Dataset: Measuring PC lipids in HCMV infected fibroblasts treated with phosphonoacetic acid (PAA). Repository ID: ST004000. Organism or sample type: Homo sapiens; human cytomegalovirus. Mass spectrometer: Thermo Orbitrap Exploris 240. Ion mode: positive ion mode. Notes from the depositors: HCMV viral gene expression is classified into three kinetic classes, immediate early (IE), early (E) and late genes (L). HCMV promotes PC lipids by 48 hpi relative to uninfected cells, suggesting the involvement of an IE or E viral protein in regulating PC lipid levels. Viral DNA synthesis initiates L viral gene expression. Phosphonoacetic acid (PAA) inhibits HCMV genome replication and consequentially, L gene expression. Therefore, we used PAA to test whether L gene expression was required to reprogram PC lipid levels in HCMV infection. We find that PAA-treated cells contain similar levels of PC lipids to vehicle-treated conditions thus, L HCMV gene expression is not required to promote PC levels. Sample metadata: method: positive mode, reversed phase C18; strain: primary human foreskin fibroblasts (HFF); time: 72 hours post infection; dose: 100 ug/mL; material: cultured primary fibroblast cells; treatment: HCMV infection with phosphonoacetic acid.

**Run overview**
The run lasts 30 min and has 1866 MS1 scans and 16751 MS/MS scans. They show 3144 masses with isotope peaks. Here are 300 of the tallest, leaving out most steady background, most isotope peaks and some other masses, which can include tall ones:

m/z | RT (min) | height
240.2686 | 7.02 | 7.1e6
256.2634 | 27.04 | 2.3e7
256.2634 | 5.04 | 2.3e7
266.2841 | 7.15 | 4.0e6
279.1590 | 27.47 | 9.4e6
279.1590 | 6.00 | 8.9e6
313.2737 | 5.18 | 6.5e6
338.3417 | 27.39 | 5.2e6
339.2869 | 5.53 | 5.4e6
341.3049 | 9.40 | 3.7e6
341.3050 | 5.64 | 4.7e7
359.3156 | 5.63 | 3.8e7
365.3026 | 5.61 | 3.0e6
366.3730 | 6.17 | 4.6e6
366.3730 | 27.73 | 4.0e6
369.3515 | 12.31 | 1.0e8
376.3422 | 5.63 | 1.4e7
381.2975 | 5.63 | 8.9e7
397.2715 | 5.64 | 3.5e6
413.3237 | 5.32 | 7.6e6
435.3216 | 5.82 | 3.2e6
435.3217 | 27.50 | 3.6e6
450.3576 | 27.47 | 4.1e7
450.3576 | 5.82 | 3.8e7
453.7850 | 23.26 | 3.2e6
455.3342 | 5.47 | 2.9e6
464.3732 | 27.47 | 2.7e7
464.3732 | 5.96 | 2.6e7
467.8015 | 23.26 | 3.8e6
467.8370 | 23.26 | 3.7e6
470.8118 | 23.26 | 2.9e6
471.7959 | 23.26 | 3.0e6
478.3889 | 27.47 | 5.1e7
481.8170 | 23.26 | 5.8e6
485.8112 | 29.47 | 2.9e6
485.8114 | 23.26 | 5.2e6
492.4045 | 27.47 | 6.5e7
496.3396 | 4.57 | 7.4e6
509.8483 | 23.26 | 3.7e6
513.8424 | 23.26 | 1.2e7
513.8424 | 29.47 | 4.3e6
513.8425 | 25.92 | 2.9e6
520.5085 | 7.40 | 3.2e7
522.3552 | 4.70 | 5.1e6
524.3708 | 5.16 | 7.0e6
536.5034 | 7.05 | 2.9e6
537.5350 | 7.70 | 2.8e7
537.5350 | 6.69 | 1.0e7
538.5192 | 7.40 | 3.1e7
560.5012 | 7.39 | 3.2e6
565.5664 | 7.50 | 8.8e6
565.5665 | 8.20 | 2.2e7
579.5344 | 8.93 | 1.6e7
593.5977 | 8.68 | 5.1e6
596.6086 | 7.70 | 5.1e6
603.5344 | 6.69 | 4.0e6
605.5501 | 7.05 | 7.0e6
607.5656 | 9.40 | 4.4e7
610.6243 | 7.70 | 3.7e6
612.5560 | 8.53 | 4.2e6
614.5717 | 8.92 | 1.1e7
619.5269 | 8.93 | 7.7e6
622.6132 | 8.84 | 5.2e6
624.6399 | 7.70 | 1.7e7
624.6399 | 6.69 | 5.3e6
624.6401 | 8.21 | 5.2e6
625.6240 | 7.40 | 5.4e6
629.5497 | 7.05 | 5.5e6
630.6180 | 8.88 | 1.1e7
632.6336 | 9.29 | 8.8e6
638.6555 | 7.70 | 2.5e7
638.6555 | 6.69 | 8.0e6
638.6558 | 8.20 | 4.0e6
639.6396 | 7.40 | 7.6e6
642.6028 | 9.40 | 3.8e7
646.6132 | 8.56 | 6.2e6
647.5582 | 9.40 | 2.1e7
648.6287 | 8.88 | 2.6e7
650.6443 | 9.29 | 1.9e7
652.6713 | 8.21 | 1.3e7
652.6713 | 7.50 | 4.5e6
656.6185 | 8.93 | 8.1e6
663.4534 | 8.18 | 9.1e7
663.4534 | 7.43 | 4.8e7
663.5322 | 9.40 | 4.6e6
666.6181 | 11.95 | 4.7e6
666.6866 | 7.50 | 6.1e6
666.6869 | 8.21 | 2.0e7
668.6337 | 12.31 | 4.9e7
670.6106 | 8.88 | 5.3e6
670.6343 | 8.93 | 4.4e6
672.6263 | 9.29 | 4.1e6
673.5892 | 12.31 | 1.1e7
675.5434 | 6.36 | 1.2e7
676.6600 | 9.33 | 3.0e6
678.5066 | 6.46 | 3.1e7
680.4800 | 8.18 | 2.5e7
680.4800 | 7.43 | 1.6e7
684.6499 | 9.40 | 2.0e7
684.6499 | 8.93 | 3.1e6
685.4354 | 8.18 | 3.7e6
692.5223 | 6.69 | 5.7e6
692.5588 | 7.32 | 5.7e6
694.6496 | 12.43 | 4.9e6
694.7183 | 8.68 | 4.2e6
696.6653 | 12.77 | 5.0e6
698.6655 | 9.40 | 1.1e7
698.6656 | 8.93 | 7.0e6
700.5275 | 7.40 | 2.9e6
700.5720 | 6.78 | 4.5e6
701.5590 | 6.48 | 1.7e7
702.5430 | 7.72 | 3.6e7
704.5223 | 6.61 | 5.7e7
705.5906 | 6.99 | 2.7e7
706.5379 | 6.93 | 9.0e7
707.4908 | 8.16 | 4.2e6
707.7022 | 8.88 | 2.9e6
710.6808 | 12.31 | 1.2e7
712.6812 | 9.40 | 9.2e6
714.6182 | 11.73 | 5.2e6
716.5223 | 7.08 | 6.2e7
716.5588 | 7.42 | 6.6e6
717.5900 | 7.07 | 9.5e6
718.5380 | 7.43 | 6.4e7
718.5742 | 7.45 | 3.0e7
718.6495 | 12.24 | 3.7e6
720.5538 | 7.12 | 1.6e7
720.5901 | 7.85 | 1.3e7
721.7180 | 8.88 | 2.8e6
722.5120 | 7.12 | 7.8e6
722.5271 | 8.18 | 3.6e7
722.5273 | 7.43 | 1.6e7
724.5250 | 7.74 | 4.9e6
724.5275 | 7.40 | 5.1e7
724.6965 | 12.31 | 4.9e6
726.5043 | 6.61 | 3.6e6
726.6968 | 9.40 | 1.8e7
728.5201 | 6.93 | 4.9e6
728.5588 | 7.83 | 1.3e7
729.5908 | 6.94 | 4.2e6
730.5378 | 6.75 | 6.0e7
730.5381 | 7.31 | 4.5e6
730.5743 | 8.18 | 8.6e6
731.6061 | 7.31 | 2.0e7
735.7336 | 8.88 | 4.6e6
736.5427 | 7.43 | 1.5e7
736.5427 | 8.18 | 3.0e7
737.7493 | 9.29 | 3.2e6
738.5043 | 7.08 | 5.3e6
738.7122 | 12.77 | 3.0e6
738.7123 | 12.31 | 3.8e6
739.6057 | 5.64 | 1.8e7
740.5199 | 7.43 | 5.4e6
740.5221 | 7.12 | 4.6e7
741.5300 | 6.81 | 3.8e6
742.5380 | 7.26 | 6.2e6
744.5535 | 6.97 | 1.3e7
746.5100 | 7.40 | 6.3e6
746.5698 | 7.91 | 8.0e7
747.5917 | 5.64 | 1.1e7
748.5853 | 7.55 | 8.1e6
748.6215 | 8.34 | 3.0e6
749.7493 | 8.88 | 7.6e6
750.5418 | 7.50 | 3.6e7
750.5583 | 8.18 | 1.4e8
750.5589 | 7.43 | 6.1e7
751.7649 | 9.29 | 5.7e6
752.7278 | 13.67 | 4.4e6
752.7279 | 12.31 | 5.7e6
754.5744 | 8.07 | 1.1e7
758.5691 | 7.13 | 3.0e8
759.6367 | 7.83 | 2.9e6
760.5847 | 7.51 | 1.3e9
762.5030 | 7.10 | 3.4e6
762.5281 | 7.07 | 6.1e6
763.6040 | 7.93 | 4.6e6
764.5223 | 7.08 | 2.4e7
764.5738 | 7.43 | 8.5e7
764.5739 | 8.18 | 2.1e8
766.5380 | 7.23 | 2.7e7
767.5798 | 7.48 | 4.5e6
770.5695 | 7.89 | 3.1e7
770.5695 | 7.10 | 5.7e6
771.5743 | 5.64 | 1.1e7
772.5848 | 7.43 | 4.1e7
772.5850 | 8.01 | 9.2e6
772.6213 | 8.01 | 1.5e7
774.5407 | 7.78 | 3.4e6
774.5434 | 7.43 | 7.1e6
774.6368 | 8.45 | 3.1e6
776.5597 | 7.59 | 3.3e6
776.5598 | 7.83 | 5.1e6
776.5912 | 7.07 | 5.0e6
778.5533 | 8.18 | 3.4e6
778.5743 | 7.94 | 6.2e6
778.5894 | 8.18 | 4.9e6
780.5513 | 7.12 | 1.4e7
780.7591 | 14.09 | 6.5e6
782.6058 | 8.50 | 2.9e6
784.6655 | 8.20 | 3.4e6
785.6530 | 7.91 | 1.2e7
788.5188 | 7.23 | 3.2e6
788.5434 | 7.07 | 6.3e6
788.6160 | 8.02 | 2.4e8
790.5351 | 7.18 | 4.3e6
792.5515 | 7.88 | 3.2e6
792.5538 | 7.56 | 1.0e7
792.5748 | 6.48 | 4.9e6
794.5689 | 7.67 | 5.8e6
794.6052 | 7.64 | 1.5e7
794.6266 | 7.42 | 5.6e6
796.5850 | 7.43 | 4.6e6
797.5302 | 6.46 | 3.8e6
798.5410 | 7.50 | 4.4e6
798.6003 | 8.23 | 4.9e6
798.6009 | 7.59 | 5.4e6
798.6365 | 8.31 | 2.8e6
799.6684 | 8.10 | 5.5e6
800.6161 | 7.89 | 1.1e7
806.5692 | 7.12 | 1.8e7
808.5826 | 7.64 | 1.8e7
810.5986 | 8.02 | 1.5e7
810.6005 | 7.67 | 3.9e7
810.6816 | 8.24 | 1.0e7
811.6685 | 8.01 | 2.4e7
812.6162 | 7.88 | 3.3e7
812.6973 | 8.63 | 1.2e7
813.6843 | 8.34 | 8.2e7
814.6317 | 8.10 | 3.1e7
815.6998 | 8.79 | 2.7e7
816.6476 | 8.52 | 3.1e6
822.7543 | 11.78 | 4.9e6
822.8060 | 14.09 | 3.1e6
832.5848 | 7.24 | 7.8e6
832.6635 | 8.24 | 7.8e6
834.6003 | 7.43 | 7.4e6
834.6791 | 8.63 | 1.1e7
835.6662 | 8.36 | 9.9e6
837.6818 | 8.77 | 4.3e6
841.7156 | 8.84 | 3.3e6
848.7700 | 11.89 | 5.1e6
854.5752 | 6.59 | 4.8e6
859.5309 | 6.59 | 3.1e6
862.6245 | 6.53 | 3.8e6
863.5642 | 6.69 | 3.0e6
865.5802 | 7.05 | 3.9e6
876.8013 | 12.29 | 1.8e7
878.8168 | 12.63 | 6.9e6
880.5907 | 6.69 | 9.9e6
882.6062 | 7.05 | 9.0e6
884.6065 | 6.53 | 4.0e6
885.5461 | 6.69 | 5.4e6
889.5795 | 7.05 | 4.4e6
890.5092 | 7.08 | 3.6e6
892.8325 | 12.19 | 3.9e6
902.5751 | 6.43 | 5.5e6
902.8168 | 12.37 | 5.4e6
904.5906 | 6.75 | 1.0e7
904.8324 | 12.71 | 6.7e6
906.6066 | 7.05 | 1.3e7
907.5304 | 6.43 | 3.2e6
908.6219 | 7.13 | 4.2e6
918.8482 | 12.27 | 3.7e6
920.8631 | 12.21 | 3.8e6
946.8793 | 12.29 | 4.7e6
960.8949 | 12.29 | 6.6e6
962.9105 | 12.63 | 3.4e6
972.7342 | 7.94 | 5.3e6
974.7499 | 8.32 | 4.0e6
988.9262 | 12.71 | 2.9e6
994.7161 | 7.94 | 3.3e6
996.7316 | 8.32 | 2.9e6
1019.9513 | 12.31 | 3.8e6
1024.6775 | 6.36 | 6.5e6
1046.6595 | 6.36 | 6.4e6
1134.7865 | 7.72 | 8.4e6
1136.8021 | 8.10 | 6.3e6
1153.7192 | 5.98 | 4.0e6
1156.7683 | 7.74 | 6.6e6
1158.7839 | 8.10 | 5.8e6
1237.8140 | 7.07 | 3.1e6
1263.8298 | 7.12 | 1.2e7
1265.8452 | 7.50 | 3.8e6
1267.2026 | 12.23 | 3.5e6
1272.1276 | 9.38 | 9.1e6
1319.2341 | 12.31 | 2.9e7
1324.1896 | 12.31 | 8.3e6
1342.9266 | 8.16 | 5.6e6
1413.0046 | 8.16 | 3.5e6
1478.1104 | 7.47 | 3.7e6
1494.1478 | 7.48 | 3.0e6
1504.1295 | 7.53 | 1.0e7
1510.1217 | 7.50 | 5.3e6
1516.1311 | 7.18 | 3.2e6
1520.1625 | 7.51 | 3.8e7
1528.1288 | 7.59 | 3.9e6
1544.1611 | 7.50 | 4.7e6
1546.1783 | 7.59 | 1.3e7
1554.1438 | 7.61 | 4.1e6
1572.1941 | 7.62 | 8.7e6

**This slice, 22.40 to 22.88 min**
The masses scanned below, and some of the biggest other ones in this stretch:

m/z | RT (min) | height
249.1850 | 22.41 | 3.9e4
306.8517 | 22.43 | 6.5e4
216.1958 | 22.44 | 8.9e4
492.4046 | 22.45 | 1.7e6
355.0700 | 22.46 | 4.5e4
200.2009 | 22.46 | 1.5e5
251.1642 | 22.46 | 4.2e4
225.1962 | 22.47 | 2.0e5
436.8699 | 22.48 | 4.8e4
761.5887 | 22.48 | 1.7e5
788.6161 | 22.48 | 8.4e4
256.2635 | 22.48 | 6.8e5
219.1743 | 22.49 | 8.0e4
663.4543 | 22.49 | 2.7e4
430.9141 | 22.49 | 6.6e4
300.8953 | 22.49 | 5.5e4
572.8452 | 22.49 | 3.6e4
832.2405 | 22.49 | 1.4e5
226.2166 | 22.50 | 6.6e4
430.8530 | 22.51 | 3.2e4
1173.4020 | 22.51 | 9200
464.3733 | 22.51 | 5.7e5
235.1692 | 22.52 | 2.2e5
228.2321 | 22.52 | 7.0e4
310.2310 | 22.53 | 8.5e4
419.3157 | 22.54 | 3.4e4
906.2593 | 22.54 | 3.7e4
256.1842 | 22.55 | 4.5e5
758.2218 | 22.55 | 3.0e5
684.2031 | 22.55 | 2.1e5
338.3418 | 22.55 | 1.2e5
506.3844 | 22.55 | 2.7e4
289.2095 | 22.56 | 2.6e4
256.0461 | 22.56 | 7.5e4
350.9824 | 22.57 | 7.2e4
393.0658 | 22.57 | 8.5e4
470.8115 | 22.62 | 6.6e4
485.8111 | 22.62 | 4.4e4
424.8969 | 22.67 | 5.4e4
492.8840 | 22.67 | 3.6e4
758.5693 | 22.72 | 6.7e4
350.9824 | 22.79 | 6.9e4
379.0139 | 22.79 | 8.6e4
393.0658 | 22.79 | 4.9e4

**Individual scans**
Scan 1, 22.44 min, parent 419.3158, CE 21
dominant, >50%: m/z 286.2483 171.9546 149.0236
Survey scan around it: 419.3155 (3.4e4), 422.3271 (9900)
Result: Best ion formula, uncertain: C26H43O4+. A better scan would help confirm this.

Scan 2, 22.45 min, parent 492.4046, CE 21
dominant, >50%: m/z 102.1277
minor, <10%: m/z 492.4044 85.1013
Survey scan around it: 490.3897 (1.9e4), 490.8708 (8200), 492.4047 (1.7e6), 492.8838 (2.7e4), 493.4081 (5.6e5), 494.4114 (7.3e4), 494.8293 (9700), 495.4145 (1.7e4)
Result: Best ion formula, uncertain: C30H54NO4+.

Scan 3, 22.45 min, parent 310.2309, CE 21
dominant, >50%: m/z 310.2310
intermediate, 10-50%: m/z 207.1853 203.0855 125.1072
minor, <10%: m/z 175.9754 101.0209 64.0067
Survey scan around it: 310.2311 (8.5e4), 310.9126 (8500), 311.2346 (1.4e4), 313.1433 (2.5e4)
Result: [M+H]+ of C17H31N3S; best candidate, uncertain: N,N'-dicyclohexylthiomorpholine-4-carboximidamide, C1CCC(N=C(NC2CCCCC2)N2CCSCC2)CC1. A better scan would help confirm this.
Candidates for C17H31N3S [M+H]+, with the chance of each:
N,N'-dicyclohexylthiomorpholine-4-carboximidamide, C1CCC(N=C(NC2CCCCC2)N2CCSCC2)CC1 0.52
something else 0.48

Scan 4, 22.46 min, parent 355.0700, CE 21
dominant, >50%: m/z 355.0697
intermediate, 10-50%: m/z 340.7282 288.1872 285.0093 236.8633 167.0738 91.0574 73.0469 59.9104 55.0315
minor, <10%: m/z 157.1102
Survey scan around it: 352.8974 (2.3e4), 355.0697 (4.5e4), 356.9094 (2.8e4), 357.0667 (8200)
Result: Reads as siloxane background ion. A better scan would help confirm this.

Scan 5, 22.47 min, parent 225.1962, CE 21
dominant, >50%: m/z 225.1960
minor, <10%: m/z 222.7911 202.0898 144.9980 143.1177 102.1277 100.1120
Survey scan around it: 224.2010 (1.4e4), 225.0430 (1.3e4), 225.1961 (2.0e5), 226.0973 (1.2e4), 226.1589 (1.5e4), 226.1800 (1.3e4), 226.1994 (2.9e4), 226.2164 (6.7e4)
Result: [M+H]+ of C13H24N2O, probably Dicyclohexylurea, O=C(NC1CCCCC1)NC1CCCCC1. Likely class: Organic carbonic acids and derivatives.
Candidates for C13H24N2O [M+H]+, with the chance of each:
Dicyclohexylurea, O=C(NC1CCCCC1)NC1CCCCC1 0.89
something else 0.11

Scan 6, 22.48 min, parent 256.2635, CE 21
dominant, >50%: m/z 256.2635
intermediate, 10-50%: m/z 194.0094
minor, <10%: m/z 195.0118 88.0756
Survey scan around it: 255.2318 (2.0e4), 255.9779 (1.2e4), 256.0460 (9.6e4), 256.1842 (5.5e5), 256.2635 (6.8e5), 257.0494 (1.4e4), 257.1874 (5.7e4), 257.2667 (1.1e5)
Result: Best ion formula, uncertain: C16H34NO+. Possibly formed in the source.

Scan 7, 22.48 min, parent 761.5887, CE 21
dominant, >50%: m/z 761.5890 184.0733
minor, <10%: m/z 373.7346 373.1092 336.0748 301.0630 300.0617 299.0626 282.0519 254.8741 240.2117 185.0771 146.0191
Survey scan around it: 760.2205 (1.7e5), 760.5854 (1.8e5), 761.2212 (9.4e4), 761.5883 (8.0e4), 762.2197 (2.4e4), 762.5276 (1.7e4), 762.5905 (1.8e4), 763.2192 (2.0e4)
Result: [M+H]+ of PC 34:1, C42H82NO8P. What was isolated is the M+1 isotope of that ion. The spectrum may be mixed.

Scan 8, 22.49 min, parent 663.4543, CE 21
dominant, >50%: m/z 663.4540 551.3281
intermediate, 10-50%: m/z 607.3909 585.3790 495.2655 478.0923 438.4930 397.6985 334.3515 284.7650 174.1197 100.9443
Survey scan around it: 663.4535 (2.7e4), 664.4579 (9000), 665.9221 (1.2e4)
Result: Losses from the precursor: C4H8 to 607.3909. [M+H]+ of C42H63O4P; a weak lead is Tris(2,4-di-tert-butylphenyl)phosphate, CC(C)(C)c1ccc(OP(=O)(Oc2ccc(C(C)(C)C)cc2C(C)(C)C)Oc2ccc(C(C)(C)C)cc2C(C)(C)C)c(C(C)(C)C)c1 or something close to it. Likely class: Organic phosphoric acids and derivatives.
Candidates for C42H63O4P [M+H]+, with the chance of each:
Tris(2,4-di-tert-butylphenyl)phosphate, CC(C)(C)c1ccc(OP(=O)(Oc2ccc(C(C)(C)C)cc2C(C)(C)C)Oc2ccc(C(C)(C)C)cc2C(C)(C)C)c(C(C)(C)C)c1 0.28
something else 0.72

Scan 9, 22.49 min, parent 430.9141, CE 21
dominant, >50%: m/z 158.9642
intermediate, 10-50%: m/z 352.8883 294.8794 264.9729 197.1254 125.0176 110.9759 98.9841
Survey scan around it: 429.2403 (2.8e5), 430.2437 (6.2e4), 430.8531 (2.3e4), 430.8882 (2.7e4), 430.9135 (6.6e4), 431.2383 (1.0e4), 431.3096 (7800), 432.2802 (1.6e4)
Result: Reads as salt cluster ion. The spectrum may be mixed.

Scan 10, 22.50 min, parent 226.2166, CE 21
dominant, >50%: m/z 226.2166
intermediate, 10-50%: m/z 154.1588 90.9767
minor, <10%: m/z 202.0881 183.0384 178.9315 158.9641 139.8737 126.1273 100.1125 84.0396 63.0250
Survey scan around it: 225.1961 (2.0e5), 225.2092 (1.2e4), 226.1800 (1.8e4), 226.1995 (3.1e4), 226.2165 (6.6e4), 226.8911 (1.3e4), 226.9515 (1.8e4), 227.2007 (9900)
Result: The ion is C14H28NO+. A better scan would help confirm this. The spectrum may be mixed.

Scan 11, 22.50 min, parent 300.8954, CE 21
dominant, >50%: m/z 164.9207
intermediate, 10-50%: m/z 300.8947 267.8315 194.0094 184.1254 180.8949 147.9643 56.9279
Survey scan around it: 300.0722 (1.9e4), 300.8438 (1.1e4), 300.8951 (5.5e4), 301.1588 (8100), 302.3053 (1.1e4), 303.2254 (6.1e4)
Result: Reads as inorganic or metal-containing ion.

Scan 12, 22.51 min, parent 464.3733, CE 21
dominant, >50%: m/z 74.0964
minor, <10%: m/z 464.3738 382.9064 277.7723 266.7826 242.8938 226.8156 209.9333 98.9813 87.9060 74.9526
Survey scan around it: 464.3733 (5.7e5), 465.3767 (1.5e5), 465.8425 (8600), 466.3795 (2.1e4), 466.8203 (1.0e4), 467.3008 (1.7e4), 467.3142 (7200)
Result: Best ion formula, uncertain: C28H50NO4+. A better scan would help confirm this.

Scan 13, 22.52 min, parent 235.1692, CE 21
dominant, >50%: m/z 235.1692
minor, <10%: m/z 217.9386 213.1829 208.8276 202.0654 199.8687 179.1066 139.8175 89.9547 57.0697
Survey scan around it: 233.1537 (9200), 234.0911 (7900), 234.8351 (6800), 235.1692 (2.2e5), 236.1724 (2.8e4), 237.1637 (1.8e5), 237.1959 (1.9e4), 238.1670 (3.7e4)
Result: Losses from the precursor: C4H8 to 179.1066. Fragment formulas: 179.1066 C11H15O2+, 57.0697 C4H9+. Best ion formula, uncertain: C15H23O2+.

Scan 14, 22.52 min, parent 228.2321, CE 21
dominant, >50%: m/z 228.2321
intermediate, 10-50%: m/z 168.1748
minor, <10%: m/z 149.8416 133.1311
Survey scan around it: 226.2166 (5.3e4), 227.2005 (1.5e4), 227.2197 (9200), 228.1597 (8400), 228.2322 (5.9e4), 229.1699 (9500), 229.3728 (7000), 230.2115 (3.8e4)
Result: C14H30NO+; most likely C14H29NO as [M+H]+. No structure assigned.

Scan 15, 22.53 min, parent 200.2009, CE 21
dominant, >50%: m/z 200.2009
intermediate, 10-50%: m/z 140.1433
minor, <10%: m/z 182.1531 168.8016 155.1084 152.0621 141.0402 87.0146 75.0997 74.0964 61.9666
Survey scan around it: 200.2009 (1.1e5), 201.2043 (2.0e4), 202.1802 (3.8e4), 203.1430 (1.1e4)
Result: The ion is C12H26NO+. A better scan would help confirm this.

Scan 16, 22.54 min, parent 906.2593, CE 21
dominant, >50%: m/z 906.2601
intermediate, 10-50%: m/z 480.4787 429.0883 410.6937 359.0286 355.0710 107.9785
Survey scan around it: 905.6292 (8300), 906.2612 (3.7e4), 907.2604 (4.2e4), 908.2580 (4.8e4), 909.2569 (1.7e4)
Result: Reads as siloxane background ion. A better scan would help confirm this.

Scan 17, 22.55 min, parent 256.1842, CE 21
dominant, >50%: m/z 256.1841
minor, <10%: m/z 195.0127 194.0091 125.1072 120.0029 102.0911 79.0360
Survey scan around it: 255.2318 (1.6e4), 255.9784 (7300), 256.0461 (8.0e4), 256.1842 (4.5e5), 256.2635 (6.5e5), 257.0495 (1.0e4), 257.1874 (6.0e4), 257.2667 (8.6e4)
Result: Not annotated. The spectrum may be mixed.

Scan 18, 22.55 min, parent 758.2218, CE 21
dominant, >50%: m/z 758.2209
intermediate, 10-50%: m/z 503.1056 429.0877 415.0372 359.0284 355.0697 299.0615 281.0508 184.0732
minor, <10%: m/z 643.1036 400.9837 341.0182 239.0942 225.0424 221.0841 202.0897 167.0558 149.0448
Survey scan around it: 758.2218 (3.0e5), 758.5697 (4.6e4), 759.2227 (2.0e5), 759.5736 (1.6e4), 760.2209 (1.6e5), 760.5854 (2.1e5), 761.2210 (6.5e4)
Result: No annotation.

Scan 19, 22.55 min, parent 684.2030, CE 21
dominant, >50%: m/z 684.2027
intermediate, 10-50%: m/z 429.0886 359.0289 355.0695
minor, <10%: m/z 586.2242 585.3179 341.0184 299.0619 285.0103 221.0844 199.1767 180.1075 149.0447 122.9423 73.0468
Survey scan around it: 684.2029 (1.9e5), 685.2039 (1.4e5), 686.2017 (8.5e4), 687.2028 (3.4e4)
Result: Reads as siloxane background ion.

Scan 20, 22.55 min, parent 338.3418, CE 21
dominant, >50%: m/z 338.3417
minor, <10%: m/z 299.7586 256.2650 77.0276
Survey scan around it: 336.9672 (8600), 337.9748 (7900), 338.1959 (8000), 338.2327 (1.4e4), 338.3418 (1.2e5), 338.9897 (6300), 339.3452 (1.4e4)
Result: Best ion formula, uncertain: C22H44NO+. A better scan would help confirm this.

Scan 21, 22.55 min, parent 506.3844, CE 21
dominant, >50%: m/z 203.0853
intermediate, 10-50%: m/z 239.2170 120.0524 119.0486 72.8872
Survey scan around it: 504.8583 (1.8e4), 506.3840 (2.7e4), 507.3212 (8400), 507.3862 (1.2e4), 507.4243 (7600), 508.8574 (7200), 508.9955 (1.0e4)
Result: Best ion formula, uncertain: C30H52NO5+. A better scan would help confirm this.
Candidates for C30H48O5 [M+NH4]+, with the chance of each:
Asiatic Acid, CC1CCC2(C(=O)O)CCC3(C)C(=CCC4C5(C)CC(O)C(O)C(C)(CO)C5CCC43C)C2C1C 0.13
something else 0.87

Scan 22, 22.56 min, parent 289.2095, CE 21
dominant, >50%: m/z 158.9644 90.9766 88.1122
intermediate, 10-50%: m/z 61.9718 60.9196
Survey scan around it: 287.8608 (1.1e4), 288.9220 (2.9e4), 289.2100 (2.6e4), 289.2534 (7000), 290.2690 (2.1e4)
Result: Reads as inorganic or metal-containing ion. A better scan would help confirm this. The spectrum may be mixed.

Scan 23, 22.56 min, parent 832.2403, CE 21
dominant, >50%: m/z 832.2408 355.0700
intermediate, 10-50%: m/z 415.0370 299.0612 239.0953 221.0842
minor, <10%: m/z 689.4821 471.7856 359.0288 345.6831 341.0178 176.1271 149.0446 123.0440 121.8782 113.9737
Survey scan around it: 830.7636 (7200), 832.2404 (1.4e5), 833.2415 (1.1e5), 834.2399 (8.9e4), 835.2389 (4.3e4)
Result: Reads as siloxane background ion.

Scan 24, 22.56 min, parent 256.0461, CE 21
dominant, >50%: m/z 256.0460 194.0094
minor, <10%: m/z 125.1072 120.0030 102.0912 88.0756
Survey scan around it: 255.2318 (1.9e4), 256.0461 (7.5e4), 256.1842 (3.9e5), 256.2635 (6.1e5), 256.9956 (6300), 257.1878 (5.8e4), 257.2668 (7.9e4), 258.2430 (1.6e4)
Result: The ion is C11H14NO2S2+. A better scan would help confirm this. The spectrum may be mixed.

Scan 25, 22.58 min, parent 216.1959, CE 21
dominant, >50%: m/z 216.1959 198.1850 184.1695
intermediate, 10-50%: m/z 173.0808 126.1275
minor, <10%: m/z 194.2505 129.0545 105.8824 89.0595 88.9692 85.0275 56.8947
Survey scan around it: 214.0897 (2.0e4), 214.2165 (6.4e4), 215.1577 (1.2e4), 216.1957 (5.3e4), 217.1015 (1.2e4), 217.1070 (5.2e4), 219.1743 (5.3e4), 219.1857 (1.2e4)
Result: Losses from the precursor: H2O to 198.1850, CH4O to 184.1695. Fragment formulas: 198.1850 C12H24NO+, 184.1695 C11H22NO+, 126.1275 C8H16N+, 85.0275 C4H5O2+. C12H26NO2+; most likely C12H25NO2 as [M+H]+. No structure assigned.

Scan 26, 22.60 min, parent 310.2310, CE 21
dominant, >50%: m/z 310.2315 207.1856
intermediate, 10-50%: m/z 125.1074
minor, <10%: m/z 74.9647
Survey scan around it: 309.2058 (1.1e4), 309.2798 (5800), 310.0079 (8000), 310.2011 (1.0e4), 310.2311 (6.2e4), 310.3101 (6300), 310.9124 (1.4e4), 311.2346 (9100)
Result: [M+H]+ of C17H31N3S; best candidate, uncertain: N,N'-dicyclohexylthiomorpholine-4-carboximidamide, C1CCC(N=C(NC2CCCCC2)N2CCSCC2)CC1. A better scan would help confirm this.
Candidates for C17H31N3S [M+H]+, with the chance of each:
N,N'-dicyclohexylthiomorpholine-4-carboximidamide, C1CCC(N=C(NC2CCCCC2)N2CCSCC2)CC1 0.52
something else 0.48

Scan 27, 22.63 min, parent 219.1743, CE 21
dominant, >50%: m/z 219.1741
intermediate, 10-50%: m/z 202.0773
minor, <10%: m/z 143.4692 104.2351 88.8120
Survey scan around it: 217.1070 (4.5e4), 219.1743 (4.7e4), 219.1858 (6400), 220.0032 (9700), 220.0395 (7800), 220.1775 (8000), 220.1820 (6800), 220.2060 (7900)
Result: Best ion formula, uncertain: C15H23O+. A better scan would help confirm this.

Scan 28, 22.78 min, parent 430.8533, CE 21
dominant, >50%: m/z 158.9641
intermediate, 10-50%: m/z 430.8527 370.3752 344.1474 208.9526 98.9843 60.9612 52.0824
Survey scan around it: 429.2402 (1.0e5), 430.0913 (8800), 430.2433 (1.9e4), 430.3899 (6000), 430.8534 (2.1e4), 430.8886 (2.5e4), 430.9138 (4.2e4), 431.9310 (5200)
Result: Reads as inorganic or metal-containing ion. The spectrum may be mixed.

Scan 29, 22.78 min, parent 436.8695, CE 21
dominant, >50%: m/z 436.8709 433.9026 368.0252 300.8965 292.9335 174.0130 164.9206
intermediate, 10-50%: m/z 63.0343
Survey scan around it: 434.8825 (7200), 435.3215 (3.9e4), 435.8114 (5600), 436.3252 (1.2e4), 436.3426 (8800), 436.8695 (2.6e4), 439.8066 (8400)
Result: Reads as inorganic or metal-containing ion.

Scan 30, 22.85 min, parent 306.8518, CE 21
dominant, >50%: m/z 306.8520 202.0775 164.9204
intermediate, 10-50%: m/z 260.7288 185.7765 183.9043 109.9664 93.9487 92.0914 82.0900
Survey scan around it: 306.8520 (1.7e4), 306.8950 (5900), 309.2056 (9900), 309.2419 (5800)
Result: Reads as inorganic or metal-containing ion.

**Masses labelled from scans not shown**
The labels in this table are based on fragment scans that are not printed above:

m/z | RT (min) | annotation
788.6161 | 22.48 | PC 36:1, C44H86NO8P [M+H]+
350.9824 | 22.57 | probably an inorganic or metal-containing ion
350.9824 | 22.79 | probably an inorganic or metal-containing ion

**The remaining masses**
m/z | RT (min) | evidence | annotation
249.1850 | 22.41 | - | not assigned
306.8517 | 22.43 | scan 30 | probably an inorganic or metal-containing ion
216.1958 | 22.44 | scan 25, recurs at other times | probably C12H25NO2 [M+H]+ (perhaps background, or a peak's tail)
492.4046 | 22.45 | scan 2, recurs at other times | tentatively C30H54NO4+ (perhaps background, or a peak's tail)
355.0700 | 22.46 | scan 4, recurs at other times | probably a siloxane background ion (perhaps background, or a peak's tail)
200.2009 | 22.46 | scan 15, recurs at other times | probably C12H26NO+ (perhaps background, or a peak's tail)
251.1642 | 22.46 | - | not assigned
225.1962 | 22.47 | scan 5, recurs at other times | likely Dicyclohexylurea, C13H24N2O [M+H]+, usually a lab contaminant (perhaps background, or a peak's tail)
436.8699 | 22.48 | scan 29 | probably an inorganic or metal-containing ion
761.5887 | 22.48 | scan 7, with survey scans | probably an isotope peak of 760.5853
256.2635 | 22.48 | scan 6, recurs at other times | tentatively C16H34NO+ (perhaps background, or a peak's tail)
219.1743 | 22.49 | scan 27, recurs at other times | tentatively C15H23O+ (perhaps background, or a peak's tail)
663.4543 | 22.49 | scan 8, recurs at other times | tentatively Tris(2,4-di-tert-butylphenyl)phosphate or an isomer, C42H63O4P [M+H]+, usually a lab contaminant (perhaps background, or a peak's tail)
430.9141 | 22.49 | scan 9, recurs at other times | probably a salt cluster ion (perhaps background, or a peak's tail)
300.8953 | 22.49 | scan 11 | probably an inorganic or metal-containing ion
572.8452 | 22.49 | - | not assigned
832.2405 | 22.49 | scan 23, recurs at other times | probably a siloxane background ion (perhaps background, or a peak's tail)
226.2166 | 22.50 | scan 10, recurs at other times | probably C14H28NO+ (the spectrum may be mixed) (perhaps background, or a peak's tail)
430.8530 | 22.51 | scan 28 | probably an inorganic or metal-containing ion
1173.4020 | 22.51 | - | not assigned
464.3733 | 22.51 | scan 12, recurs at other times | tentatively C28H50NO4+ (perhaps background, or a peak's tail)
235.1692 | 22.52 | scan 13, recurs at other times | tentatively C15H23O2+ (perhaps background, or a peak's tail)
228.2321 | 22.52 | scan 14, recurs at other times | probably C14H29NO [M+H]+ (perhaps background, or a peak's tail)
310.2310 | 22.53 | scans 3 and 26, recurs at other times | tentatively N,N'-dicyclohexylthiomorpholine-4-carboximidamide, C17H31N3S [M+H]+ (perhaps background, or a peak's tail)
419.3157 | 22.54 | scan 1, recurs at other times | tentatively C26H43O4+ (perhaps background, or a peak's tail)
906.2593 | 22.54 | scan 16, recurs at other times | probably a siloxane background ion (perhaps background, or a peak's tail)
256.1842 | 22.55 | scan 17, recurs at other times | not assigned (perhaps background, or a peak's tail)
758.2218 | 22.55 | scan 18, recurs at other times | not assigned (perhaps background, or a peak's tail)
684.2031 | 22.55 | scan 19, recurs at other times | probably a siloxane background ion (perhaps background, or a peak's tail)
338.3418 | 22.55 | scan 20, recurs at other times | tentatively C22H44NO+ (perhaps background, or a peak's tail)
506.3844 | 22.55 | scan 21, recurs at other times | tentatively C30H52NO5+ (perhaps background, or a peak's tail)
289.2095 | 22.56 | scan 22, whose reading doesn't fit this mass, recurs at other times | not assigned (perhaps background, or a peak's tail)
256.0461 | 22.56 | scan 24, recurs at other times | probably C11H14NO2S2+ (the spectrum may be mixed) (perhaps background, or a peak's tail)
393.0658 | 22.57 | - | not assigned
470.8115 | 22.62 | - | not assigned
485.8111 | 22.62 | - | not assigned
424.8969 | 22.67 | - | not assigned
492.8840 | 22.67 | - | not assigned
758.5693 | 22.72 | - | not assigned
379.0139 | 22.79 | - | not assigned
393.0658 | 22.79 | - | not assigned